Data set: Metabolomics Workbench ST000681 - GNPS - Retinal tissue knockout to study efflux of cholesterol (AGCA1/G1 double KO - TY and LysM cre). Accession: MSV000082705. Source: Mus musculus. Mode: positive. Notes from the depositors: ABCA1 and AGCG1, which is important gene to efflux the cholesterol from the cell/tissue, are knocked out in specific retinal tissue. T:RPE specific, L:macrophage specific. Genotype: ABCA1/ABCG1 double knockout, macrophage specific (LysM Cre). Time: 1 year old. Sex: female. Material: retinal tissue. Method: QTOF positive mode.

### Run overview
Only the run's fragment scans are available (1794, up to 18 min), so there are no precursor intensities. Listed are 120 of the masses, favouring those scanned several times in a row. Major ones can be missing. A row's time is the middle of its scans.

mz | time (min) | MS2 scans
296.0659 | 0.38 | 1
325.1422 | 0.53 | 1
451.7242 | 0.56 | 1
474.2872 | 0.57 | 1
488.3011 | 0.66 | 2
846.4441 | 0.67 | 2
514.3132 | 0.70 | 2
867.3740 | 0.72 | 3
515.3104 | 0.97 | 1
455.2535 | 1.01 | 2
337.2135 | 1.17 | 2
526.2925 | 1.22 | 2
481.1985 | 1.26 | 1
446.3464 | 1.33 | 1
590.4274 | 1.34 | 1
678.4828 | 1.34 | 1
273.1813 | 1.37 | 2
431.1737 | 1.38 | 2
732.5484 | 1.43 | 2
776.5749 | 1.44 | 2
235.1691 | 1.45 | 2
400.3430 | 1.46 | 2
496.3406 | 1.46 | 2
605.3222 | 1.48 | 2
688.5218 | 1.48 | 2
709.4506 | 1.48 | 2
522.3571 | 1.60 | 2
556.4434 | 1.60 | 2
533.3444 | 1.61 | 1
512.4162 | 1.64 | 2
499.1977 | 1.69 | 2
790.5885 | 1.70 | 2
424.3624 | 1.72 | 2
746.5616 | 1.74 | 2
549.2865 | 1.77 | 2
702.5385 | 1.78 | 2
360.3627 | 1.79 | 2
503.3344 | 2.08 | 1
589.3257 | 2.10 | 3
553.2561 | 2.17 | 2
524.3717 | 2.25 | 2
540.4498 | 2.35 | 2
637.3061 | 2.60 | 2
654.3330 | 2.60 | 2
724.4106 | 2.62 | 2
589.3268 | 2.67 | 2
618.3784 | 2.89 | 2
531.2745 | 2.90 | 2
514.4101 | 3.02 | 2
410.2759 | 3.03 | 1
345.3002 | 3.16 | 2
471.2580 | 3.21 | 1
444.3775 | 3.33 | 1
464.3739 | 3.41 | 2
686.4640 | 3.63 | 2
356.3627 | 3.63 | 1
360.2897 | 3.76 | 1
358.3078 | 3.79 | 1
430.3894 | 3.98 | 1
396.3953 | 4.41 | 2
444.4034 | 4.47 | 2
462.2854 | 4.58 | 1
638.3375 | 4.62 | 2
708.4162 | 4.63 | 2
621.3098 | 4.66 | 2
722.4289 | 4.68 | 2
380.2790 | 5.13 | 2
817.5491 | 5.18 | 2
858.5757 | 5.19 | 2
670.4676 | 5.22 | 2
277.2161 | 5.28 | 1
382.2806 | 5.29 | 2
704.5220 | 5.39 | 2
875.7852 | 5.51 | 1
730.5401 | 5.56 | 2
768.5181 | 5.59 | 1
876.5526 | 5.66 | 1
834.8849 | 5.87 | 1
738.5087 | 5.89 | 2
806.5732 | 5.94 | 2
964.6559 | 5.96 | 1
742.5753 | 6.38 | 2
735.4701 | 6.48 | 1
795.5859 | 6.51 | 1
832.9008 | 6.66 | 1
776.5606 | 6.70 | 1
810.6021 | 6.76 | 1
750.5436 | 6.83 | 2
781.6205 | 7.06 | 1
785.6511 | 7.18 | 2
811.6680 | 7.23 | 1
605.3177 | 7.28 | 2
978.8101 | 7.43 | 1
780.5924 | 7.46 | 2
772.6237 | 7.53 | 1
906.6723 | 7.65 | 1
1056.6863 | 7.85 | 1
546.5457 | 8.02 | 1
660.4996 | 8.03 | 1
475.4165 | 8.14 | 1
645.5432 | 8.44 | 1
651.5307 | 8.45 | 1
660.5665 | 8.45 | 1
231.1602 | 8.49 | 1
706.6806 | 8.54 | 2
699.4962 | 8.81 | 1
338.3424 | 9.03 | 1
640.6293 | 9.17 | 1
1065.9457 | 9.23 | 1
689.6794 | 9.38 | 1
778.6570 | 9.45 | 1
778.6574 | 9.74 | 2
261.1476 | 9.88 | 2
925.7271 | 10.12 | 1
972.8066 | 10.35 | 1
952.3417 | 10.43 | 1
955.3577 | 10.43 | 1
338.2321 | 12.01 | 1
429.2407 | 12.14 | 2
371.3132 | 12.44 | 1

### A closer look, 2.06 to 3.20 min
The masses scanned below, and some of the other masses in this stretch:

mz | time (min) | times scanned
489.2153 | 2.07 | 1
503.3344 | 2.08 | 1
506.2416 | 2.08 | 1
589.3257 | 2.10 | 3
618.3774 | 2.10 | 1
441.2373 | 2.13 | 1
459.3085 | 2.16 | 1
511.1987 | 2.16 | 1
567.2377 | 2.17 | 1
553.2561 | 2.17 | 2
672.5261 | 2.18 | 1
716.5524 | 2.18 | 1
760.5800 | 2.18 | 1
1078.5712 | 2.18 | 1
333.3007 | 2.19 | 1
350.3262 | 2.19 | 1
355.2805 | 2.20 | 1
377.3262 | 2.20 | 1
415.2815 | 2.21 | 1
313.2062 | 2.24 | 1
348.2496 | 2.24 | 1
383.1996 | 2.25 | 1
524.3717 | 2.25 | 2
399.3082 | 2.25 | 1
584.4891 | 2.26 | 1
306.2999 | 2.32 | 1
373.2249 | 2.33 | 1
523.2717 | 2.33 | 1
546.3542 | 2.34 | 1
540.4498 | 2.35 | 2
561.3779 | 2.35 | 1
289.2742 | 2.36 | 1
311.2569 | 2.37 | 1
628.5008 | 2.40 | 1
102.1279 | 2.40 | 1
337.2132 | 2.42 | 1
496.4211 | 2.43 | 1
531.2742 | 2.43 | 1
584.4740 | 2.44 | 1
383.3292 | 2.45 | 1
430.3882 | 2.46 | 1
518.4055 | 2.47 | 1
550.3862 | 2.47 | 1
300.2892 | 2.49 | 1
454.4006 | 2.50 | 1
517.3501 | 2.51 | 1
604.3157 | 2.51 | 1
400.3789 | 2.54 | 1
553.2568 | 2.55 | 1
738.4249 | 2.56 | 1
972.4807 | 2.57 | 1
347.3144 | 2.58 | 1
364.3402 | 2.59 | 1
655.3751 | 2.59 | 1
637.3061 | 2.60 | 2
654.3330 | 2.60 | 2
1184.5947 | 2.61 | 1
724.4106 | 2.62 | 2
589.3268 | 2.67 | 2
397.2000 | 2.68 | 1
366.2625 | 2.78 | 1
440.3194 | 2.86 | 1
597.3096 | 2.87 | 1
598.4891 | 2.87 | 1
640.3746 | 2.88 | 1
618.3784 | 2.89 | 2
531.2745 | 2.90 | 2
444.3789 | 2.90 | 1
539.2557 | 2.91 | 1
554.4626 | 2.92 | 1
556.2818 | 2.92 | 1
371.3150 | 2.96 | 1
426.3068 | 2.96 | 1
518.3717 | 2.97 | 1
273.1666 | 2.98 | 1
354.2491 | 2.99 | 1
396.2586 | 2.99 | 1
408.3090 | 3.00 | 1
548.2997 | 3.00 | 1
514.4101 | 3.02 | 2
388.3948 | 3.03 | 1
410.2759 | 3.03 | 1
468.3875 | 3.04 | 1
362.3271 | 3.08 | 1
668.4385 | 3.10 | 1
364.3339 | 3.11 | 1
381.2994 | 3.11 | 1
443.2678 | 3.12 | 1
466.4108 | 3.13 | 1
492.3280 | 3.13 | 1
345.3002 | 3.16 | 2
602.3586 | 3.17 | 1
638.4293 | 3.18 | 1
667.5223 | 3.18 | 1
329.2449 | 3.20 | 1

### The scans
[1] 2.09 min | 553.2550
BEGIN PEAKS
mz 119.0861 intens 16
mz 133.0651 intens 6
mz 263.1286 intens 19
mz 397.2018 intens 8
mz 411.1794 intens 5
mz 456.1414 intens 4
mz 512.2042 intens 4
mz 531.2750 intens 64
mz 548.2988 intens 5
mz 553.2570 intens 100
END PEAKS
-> Best ion formula, uncertain: C33H38NaO6+. Another ion of the same compound would help confirm this.

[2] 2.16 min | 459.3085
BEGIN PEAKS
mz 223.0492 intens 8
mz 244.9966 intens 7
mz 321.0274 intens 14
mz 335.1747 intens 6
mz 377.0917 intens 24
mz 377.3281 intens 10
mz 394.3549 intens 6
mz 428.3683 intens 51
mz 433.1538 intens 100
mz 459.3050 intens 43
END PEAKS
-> Best ion formula, uncertain: C23H48KO6+. Another ion of the same compound would help confirm this. Some main peaks are unassigned, so the spectrum may be mixed.

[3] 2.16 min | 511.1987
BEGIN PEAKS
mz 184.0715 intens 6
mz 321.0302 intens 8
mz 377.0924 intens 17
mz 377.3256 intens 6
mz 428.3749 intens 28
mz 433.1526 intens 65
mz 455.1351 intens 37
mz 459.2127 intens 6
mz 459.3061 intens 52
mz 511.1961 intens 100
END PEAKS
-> Ion C23H38NaO7P2+, likely [M+Na]+ of C23H38O7P2; structure open. Another ion of the same compound would help confirm this.
Fragment ions: 377.0924 C15H23O7P2+; 455.1351 C19H30NaO7P2+; 511.1961 C23H38NaO7P2+ precursor

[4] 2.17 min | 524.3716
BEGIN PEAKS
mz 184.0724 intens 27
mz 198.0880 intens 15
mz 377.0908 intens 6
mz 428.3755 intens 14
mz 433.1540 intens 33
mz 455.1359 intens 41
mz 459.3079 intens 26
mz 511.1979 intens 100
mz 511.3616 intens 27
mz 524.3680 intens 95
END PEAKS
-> The ion is C26H55NO7P+.

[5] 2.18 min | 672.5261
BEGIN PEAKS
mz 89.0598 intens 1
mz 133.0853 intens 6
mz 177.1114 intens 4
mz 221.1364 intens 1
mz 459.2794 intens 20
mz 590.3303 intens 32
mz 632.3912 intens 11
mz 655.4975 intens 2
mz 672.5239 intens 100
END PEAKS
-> Best ion formula, uncertain: C34H74NO11+.

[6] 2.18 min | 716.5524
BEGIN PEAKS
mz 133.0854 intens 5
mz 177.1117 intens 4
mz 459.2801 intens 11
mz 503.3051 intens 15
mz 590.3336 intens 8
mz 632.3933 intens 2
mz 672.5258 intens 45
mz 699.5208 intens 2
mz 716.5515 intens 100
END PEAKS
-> Best ion formula, uncertain: C36H78NO12+.

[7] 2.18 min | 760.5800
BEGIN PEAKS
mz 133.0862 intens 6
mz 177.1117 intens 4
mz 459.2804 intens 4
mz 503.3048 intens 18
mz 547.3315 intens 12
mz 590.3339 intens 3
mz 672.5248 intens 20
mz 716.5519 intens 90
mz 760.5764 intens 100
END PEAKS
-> Best ion formula, uncertain: C38H82NO13+. This scan alone may not settle the call.

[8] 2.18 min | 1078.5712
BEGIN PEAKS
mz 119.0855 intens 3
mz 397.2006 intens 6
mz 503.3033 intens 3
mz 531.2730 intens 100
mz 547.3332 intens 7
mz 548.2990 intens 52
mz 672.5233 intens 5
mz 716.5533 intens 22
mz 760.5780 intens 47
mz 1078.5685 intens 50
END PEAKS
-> Best ion formula, uncertain: C66H80NO12+. Another ion of the same compound would help confirm this. Some main peaks are unassigned, so the spectrum may be mixed.

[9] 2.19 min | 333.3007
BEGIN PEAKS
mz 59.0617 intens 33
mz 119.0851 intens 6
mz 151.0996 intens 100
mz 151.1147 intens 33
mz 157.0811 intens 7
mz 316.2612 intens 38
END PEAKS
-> Best ion formula, uncertain: C19H41O4+. Some main peaks are unassigned, so the spectrum may be mixed.

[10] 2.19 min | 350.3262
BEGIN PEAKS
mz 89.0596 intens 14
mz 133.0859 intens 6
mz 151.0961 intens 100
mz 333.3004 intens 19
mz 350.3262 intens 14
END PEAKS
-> Tentatively 2-[2-(2-tridecoxyethoxy)ethoxy]ethanol, CCCCCCCCCCCCCOCCOCCOCCO or a related isomer (C19H40O4, [M+NH4]+). Likely class: Organooxygen compounds.
Fragment ions: 151.0961 C6H15O4+; 333.3004 C19H41O4+; 350.3262 C19H44NO4+ precursor

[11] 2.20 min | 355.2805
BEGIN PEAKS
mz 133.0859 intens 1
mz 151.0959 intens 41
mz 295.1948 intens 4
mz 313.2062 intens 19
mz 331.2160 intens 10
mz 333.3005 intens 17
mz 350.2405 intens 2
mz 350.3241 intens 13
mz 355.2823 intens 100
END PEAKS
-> Elutes with scan 10, and the two masses fit one molecule, C19H40O4, as [M+NH4]+ there and [M+Na]+ here. So this ion is probably C19H40NaO4+.

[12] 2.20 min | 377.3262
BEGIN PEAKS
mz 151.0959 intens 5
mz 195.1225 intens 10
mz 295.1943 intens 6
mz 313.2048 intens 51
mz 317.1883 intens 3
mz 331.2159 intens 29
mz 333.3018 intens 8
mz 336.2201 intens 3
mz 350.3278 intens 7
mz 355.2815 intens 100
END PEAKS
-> The ion is C21H45O5+. This scan alone may not settle the call. Some main peaks are unassigned, so the spectrum may be mixed.

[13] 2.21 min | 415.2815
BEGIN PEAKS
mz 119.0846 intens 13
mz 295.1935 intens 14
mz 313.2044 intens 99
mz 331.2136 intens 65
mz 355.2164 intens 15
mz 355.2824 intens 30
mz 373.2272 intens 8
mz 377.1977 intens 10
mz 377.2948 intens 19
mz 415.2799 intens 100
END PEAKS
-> Best ion formula, uncertain: C21H44KO5+. Another ion of the same compound would help confirm this. Some main peaks are unassigned, so the spectrum may be mixed.

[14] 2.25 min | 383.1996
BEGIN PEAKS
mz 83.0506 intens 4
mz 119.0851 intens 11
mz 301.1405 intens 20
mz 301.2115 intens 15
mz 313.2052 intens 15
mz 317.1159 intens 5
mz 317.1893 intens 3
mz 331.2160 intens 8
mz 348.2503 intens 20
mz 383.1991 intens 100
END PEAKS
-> Low-mass fragments fit 119.0851 C9H11+.

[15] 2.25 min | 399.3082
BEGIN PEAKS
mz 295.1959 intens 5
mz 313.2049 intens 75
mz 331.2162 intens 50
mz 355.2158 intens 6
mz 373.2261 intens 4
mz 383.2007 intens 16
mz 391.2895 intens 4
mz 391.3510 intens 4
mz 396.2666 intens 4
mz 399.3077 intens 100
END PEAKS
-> Best ion formula, uncertain: C21H44NaO5+. Another ion of the same compound would help confirm this. Some main peaks are unassigned, so the spectrum may be mixed.

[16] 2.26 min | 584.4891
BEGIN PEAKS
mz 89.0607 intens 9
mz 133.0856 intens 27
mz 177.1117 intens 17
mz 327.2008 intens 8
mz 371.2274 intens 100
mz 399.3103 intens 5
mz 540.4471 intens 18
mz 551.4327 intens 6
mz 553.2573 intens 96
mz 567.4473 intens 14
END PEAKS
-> Best ion formula, uncertain: C34H66NO6+. This spectrum alone may not be enough to confirm it.

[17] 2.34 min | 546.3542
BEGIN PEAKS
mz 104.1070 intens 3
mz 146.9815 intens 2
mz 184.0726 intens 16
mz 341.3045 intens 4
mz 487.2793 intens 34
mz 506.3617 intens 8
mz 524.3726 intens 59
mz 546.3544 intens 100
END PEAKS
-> The ion is C26H54NNaO7P+.

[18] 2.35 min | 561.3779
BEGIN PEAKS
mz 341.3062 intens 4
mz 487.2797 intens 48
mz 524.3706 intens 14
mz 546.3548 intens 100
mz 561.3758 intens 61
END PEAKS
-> Best ion formula, uncertain: C28H58KO8+. Another ion of the same compound would help confirm this.

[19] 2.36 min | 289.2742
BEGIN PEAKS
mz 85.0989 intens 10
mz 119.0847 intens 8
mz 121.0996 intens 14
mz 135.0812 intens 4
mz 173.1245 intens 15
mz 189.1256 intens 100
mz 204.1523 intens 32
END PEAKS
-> The ion is C17H37O3+. Another ion of the same compound would help confirm this. Some main peaks are unassigned, so the spectrum may be mixed.

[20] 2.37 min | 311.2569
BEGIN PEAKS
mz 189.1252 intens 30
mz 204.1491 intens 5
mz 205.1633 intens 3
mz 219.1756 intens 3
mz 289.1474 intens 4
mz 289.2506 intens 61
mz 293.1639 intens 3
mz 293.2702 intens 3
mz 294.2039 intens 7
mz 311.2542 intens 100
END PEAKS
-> Best ion formula, uncertain: C17H36NaO3+. Another ion of the same compound would help confirm this.

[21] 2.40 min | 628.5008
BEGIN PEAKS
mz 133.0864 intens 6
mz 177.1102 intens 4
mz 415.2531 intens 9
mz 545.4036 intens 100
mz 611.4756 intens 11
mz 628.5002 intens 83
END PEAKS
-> Best ion formula, uncertain: C32H70NO10+. Some main peaks are unassigned, so the spectrum may be mixed.

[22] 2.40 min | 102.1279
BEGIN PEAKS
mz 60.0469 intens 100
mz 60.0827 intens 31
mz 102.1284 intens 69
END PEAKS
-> Best ion formula, uncertain: C6H16N+. Some main peaks are unassigned, so the spectrum may be mixed.

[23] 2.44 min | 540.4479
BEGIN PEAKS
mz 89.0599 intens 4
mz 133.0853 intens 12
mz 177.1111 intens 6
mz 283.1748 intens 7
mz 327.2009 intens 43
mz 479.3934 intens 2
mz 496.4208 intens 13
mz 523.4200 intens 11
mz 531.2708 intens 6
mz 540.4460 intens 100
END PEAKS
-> Ion C28H62NO8+, likely [M+NH4]+ of C28H58O8; structure open.
Chance of each structure for C28H58O8 [M+NH4]+: CCCCCCCCCCCCCCOCCOCCOCCOCCOCCOCCOCCO: 26%; CCCCCCCCCCCCC(C)OCCOCCOCCOCCOCCOCCOCCO (in silico): 6%; other: 68%
Fragment ions: 283.1748 C12H27O7+; 327.2009 C14H31O8+; 479.3934 C26H55O7+; 523.4200 C28H59O8+; 540.4460 C28H62NO8+ precursor

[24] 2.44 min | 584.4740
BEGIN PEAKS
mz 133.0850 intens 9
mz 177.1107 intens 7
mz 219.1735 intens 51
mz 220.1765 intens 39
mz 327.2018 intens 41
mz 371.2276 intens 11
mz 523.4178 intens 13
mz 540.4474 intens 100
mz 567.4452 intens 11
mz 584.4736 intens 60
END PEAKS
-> The ion is C30H66NO9+. This scan alone may not settle the call.

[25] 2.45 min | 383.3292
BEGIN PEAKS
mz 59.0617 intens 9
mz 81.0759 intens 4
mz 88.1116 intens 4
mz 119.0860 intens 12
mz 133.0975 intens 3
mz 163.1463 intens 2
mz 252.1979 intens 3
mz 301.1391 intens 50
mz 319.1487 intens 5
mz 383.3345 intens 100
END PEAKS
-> Low-mass fragments fit 119.0860 C9H11+, 88.1116 C5H14N+.

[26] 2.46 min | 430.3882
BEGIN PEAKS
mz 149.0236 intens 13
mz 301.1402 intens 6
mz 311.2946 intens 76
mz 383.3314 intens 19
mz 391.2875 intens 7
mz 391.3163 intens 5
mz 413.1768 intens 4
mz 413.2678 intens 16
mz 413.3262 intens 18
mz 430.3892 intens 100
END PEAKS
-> Tentative formulas, best first: C25H52NO4+ 0.16.

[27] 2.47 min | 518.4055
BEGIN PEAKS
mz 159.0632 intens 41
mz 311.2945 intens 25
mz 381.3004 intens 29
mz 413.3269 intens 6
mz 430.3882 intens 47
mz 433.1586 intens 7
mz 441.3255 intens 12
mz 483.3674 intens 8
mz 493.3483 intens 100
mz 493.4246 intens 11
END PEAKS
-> Best ion formula, uncertain: C26H57NNaO7+. Another ion of the same compound would help confirm this.

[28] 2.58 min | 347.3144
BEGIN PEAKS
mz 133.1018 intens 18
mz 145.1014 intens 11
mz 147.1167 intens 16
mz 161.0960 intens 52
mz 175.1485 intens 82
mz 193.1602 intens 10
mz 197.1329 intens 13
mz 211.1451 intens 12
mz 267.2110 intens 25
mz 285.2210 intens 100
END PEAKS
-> Best ion formula, uncertain: C20H43O4+. This scan alone may not settle the call.

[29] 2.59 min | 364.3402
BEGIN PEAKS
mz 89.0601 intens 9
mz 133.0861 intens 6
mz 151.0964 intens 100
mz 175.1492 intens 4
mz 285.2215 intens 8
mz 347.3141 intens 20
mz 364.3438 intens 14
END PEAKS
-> [M+NH4]+ of C20H42O4; probably 2-[2-(2-tetradecoxyethoxy)ethoxy]ethanol, CCCCCCCCCCCCCCOCCOCCOCCO or a near isomer. Likely class: Organooxygen compounds.
Fragment ions: 151.0964 C6H15O4+; 347.3141 C20H43O4+; 364.3438 C20H46NO4+ precursor

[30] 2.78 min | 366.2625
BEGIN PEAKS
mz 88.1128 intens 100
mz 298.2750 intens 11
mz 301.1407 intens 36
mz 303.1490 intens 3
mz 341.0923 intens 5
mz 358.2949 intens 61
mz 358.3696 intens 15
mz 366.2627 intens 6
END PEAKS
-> Best ion formula, uncertain: C21H36NO4+. This scan alone may not settle the call. Some main peaks are unassigned, so the spectrum may be mixed.

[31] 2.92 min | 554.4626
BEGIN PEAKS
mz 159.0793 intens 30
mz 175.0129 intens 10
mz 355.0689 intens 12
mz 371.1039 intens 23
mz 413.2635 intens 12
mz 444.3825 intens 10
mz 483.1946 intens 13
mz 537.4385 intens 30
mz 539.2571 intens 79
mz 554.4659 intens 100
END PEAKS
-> Best ion formula, uncertain: C29H64NO8+. This spectrum alone may not be enough to confirm it.

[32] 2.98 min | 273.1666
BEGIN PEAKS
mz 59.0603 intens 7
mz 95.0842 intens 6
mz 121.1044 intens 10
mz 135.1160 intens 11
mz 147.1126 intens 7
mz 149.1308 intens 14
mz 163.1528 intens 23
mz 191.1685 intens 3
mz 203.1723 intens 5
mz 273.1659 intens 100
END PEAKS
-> Low-mass fragments fit 135.1160 C10H15+, 59.0603 C2H7N2+.

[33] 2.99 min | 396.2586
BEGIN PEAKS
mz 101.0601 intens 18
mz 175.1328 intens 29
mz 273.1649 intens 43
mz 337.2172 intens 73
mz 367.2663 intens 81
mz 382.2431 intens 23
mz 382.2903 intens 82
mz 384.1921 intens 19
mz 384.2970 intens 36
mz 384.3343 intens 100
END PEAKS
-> Low-mass fragments fit 101.0601 C5H9O2+.

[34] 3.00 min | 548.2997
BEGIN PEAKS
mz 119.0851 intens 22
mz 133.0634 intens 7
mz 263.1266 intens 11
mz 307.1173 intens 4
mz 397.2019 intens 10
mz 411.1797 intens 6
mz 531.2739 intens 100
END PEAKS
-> Ion C33H42NO6+, likely [M+NH4]+ of C33H38O6; structure open.
Fragment ions: 119.0851 C9H11+; 263.1266 C15H19O4+; 397.2019 C24H29O5+; 411.1797 C24H27O6+; 531.2739 C33H39O6+

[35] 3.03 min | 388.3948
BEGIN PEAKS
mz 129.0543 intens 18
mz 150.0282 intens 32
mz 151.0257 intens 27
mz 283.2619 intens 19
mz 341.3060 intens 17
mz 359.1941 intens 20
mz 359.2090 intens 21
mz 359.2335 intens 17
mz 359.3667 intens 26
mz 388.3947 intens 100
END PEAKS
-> Best ion formula, uncertain: C27H50N+. Some main peaks are unassigned, so the spectrum may be mixed.

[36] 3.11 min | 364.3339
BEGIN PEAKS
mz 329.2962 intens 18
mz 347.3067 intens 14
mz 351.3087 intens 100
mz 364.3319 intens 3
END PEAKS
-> Best ion formula, uncertain: C20H44NO4+. What was isolated is the M+2 isotope of that ion.

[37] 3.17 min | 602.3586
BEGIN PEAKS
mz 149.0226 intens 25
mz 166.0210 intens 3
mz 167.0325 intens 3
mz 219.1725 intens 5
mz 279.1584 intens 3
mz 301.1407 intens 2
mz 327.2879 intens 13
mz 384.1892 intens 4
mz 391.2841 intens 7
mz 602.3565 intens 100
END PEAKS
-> Likely Cn1c(=O)n(Cc2cc(C(C)(C)C)c(O)c(C(C)(C)C)c2)c(=O)n(Cc2cc(C(C)(C)C)c(O)c(C(C)(C)C)c2)c1=O (C34H49N3O5, [M+Na]+). This scan alone may not settle the call.
Chance of each structure for C34H49N3O5 [M+Na]+: Cn1c(=O)n(Cc2cc(C(C)(C)C)c(O)c(C(C)(C)C)c2)c(=O)n(Cc2cc(C(C)(C)C)c(O)c(C(C)(C)C)c2)c1=O: 71%; other: 29%
Fragment ions: 149.0226 C8H5O3+; 167.0325 C6H5N3O3+•; 219.1725 C13H24NaO+; 279.1584 C16H23O4+; 301.1407 C16H22NaO4+; 384.1892 C19H27N3NaO4+; 391.2841 C24H39O4+; 602.3565 C34H49N3NaO5+ precursor

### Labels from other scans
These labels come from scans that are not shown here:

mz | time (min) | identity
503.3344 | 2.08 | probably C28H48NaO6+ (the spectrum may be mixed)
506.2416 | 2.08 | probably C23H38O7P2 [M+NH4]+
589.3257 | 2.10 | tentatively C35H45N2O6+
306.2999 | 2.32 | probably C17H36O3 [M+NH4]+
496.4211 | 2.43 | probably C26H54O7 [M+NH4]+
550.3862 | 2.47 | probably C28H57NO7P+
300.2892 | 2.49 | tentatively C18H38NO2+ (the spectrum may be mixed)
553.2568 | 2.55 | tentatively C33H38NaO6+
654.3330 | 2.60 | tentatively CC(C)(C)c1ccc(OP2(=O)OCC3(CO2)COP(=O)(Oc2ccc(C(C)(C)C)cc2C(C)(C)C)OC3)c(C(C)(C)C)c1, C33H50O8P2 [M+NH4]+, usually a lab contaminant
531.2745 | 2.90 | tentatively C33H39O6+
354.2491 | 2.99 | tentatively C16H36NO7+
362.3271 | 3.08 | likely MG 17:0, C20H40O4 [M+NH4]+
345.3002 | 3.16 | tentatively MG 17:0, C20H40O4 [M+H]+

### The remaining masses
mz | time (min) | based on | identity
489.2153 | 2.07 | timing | probably [M+H]+ of the molecule that gives 506.2416 (C23H38O7P2)
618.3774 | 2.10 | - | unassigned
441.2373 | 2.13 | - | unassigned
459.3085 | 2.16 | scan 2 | tentatively C23H48KO6+ (the spectrum may be mixed)
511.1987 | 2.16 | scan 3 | probably C23H38O7P2 [M+Na]+
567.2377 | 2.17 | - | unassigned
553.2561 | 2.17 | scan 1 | tentatively C33H38NaO6+
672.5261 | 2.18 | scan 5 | tentatively C34H74NO11+, in a PEG-type series, so probably a contaminant
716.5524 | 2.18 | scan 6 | tentatively C36H78NO12+, in a PEG-type series, so probably a contaminant
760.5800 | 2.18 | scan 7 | tentatively C38H82NO13+, in a PEG-type series, so probably a contaminant
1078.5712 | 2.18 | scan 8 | tentatively C66H80NO12+ (the spectrum may be mixed)
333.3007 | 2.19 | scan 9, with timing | probably [M+H]+ of the molecule that gives 350.3262 (tentatively 2-[2-(2-tridecoxyethoxy)ethoxy]ethanol or an isomer), usually a lab contaminant
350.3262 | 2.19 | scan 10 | tentatively 2-[2-(2-tridecoxyethoxy)ethoxy]ethanol or an isomer, C19H40O4 [M+NH4]+, usually a lab contaminant
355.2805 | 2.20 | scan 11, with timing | probably [M+Na]+ of the molecule that gives 350.3262 (tentatively 2-[2-(2-tridecoxyethoxy)ethoxy]ethanol or an isomer), usually a lab contaminant
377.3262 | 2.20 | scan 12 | probably C21H45O5+ (the spectrum may be mixed)
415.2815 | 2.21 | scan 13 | tentatively C21H44KO5+ (the spectrum may be mixed)
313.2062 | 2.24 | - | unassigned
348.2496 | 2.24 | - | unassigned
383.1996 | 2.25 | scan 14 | unassigned
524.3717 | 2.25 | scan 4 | probably C26H55NO7P+
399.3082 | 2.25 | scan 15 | tentatively C21H44NaO5+ (the spectrum may be mixed)
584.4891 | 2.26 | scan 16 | tentatively C34H66NO6+
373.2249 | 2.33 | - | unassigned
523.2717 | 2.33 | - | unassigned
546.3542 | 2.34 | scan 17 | probably C26H54NNaO7P+
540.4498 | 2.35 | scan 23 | probably C28H58O8 [M+NH4]+, in a PEG-type series, so probably a contaminant
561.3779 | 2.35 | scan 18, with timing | probably [M+K]+ of the molecule that gives 540.4498 (C28H58O8), in a PEG-type series, so probably a contaminant
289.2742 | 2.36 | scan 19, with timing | probably [M+H]+ of the molecule that gives 306.2999 (C17H36O3)
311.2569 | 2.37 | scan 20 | tentatively C17H36NaO3+
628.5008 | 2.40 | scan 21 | tentatively C32H70NO10+ (the spectrum may be mixed), in a PEG-type series, so probably a contaminant
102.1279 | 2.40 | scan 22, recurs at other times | tentatively C6H16N+ (the spectrum may be mixed) (perhaps background, or a peak's tail)
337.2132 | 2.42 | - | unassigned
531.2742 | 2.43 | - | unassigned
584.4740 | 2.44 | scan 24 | probably C30H66NO9+, in a PEG-type series, so probably a contaminant
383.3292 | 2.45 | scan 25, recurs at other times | unassigned (perhaps background, or a peak's tail)
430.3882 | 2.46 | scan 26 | unassigned
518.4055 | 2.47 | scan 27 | tentatively C26H57NNaO7+
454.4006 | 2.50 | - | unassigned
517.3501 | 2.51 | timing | probably [M+K]+ of the molecule that gives 496.4211 (C26H54O7)
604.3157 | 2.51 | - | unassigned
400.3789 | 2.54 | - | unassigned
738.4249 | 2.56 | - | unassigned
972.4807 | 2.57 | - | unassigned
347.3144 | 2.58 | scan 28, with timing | probably [M+H]+ of the molecule that gives 364.3402 (likely 2-[2-(2-tetradecoxyethoxy)ethoxy]ethanol or an isomer), usually a lab contaminant
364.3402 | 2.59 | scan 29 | likely 2-[2-(2-tetradecoxyethoxy)ethoxy]ethanol or an isomer, C20H42O4 [M+NH4]+, usually a lab contaminant
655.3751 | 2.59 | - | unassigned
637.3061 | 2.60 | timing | probably [M+H]+ of the molecule that gives 654.3330 (C33H50O8P2), usually a lab contaminant
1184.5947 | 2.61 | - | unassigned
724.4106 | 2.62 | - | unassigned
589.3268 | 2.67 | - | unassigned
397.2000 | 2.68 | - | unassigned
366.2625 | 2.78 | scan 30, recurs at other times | tentatively C21H36NO4+ (the spectrum may be mixed) (perhaps background, or a peak's tail)
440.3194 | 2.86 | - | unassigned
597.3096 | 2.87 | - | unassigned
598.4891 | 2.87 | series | likely a PEG-type polymer or detergent, one of a series with steps of C2H4O
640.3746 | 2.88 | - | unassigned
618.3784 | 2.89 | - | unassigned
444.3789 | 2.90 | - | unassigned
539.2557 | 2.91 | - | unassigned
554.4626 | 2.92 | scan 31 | tentatively C29H64NO8+, in a PEG-type series, so probably a contaminant
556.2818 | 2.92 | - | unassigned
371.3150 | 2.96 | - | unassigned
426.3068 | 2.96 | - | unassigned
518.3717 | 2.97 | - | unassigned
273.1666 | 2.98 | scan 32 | unassigned
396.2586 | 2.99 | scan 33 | unassigned
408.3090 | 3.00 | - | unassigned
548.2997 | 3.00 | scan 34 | probably C33H38O6 [M+NH4]+
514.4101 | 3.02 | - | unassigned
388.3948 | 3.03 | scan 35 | tentatively C27H50N+ (the spectrum may be mixed)
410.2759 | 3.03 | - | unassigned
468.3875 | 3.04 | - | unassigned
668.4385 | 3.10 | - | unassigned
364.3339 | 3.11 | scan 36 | perhaps an isotope peak of C20H44NO4+
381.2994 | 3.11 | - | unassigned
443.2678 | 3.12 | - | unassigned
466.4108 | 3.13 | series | likely a PEG-type polymer or detergent, one of a series with steps of C2H4O
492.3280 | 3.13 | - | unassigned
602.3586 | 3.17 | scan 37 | likely Cn1c(=O)n(Cc2cc(C(C)(C)C)c(O)c(C(C)(C)C)c2)c(=O)n(Cc2cc(C(C)(C)C)c(O)c(C(C)(C)C)c2)c1=O, C34H49N3O5 [M+Na]+, usually a lab contaminant
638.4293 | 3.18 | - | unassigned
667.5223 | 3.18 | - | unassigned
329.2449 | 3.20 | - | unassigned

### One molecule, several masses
- At 2.08 min, 2 masses probably come from one molecule, C23H38O7P2: 506.2416 [M+NH4]+ and 489.2153 [M+H]+.
- At 2.19 min, 3 masses probably come from one molecule, tentatively 2-[2-(2-tridecoxyethoxy)ethoxy]ethanol or an isomer (C19H40O4), usually a lab contaminant: 350.3262 [M+NH4]+, 333.3007 [M+H]+ and 355.2805 [M+Na]+.
- At 2.32 min, 2 masses probably come from one molecule, C17H36O3: 306.2999 [M+NH4]+ and 289.2742 [M+H]+.
- At 2.35 min, 2 masses probably come from one molecule, C28H58O8, in a PEG-type series, so probably a contaminant: 540.4498 [M+NH4]+ and 561.3779 [M+K]+.
- At 2.43 min, 2 masses probably come from one molecule, C26H54O7: 496.4211 [M+NH4]+ and 517.3501 [M+K]+.
- At 2.59 min, 2 masses probably come from one molecule, likely 2-[2-(2-tetradecoxyethoxy)ethoxy]ethanol or an isomer (C20H42O4), usually a lab contaminant: 364.3402 [M+NH4]+ and 347.3144 [M+H]+.
- At 2.60 min, 2 masses probably come from one molecule, tentatively CC(C)(C)c1ccc(OP2(=O)OCC3(CO2)COP(=O)(Oc2ccc(C(C)(C)C)cc2C(C)(C)C)OC3)c(C(C)(C)C)c1 (C33H50O8P2), usually a lab contaminant: 654.3330 [M+NH4]+ and 637.3061 [M+H]+.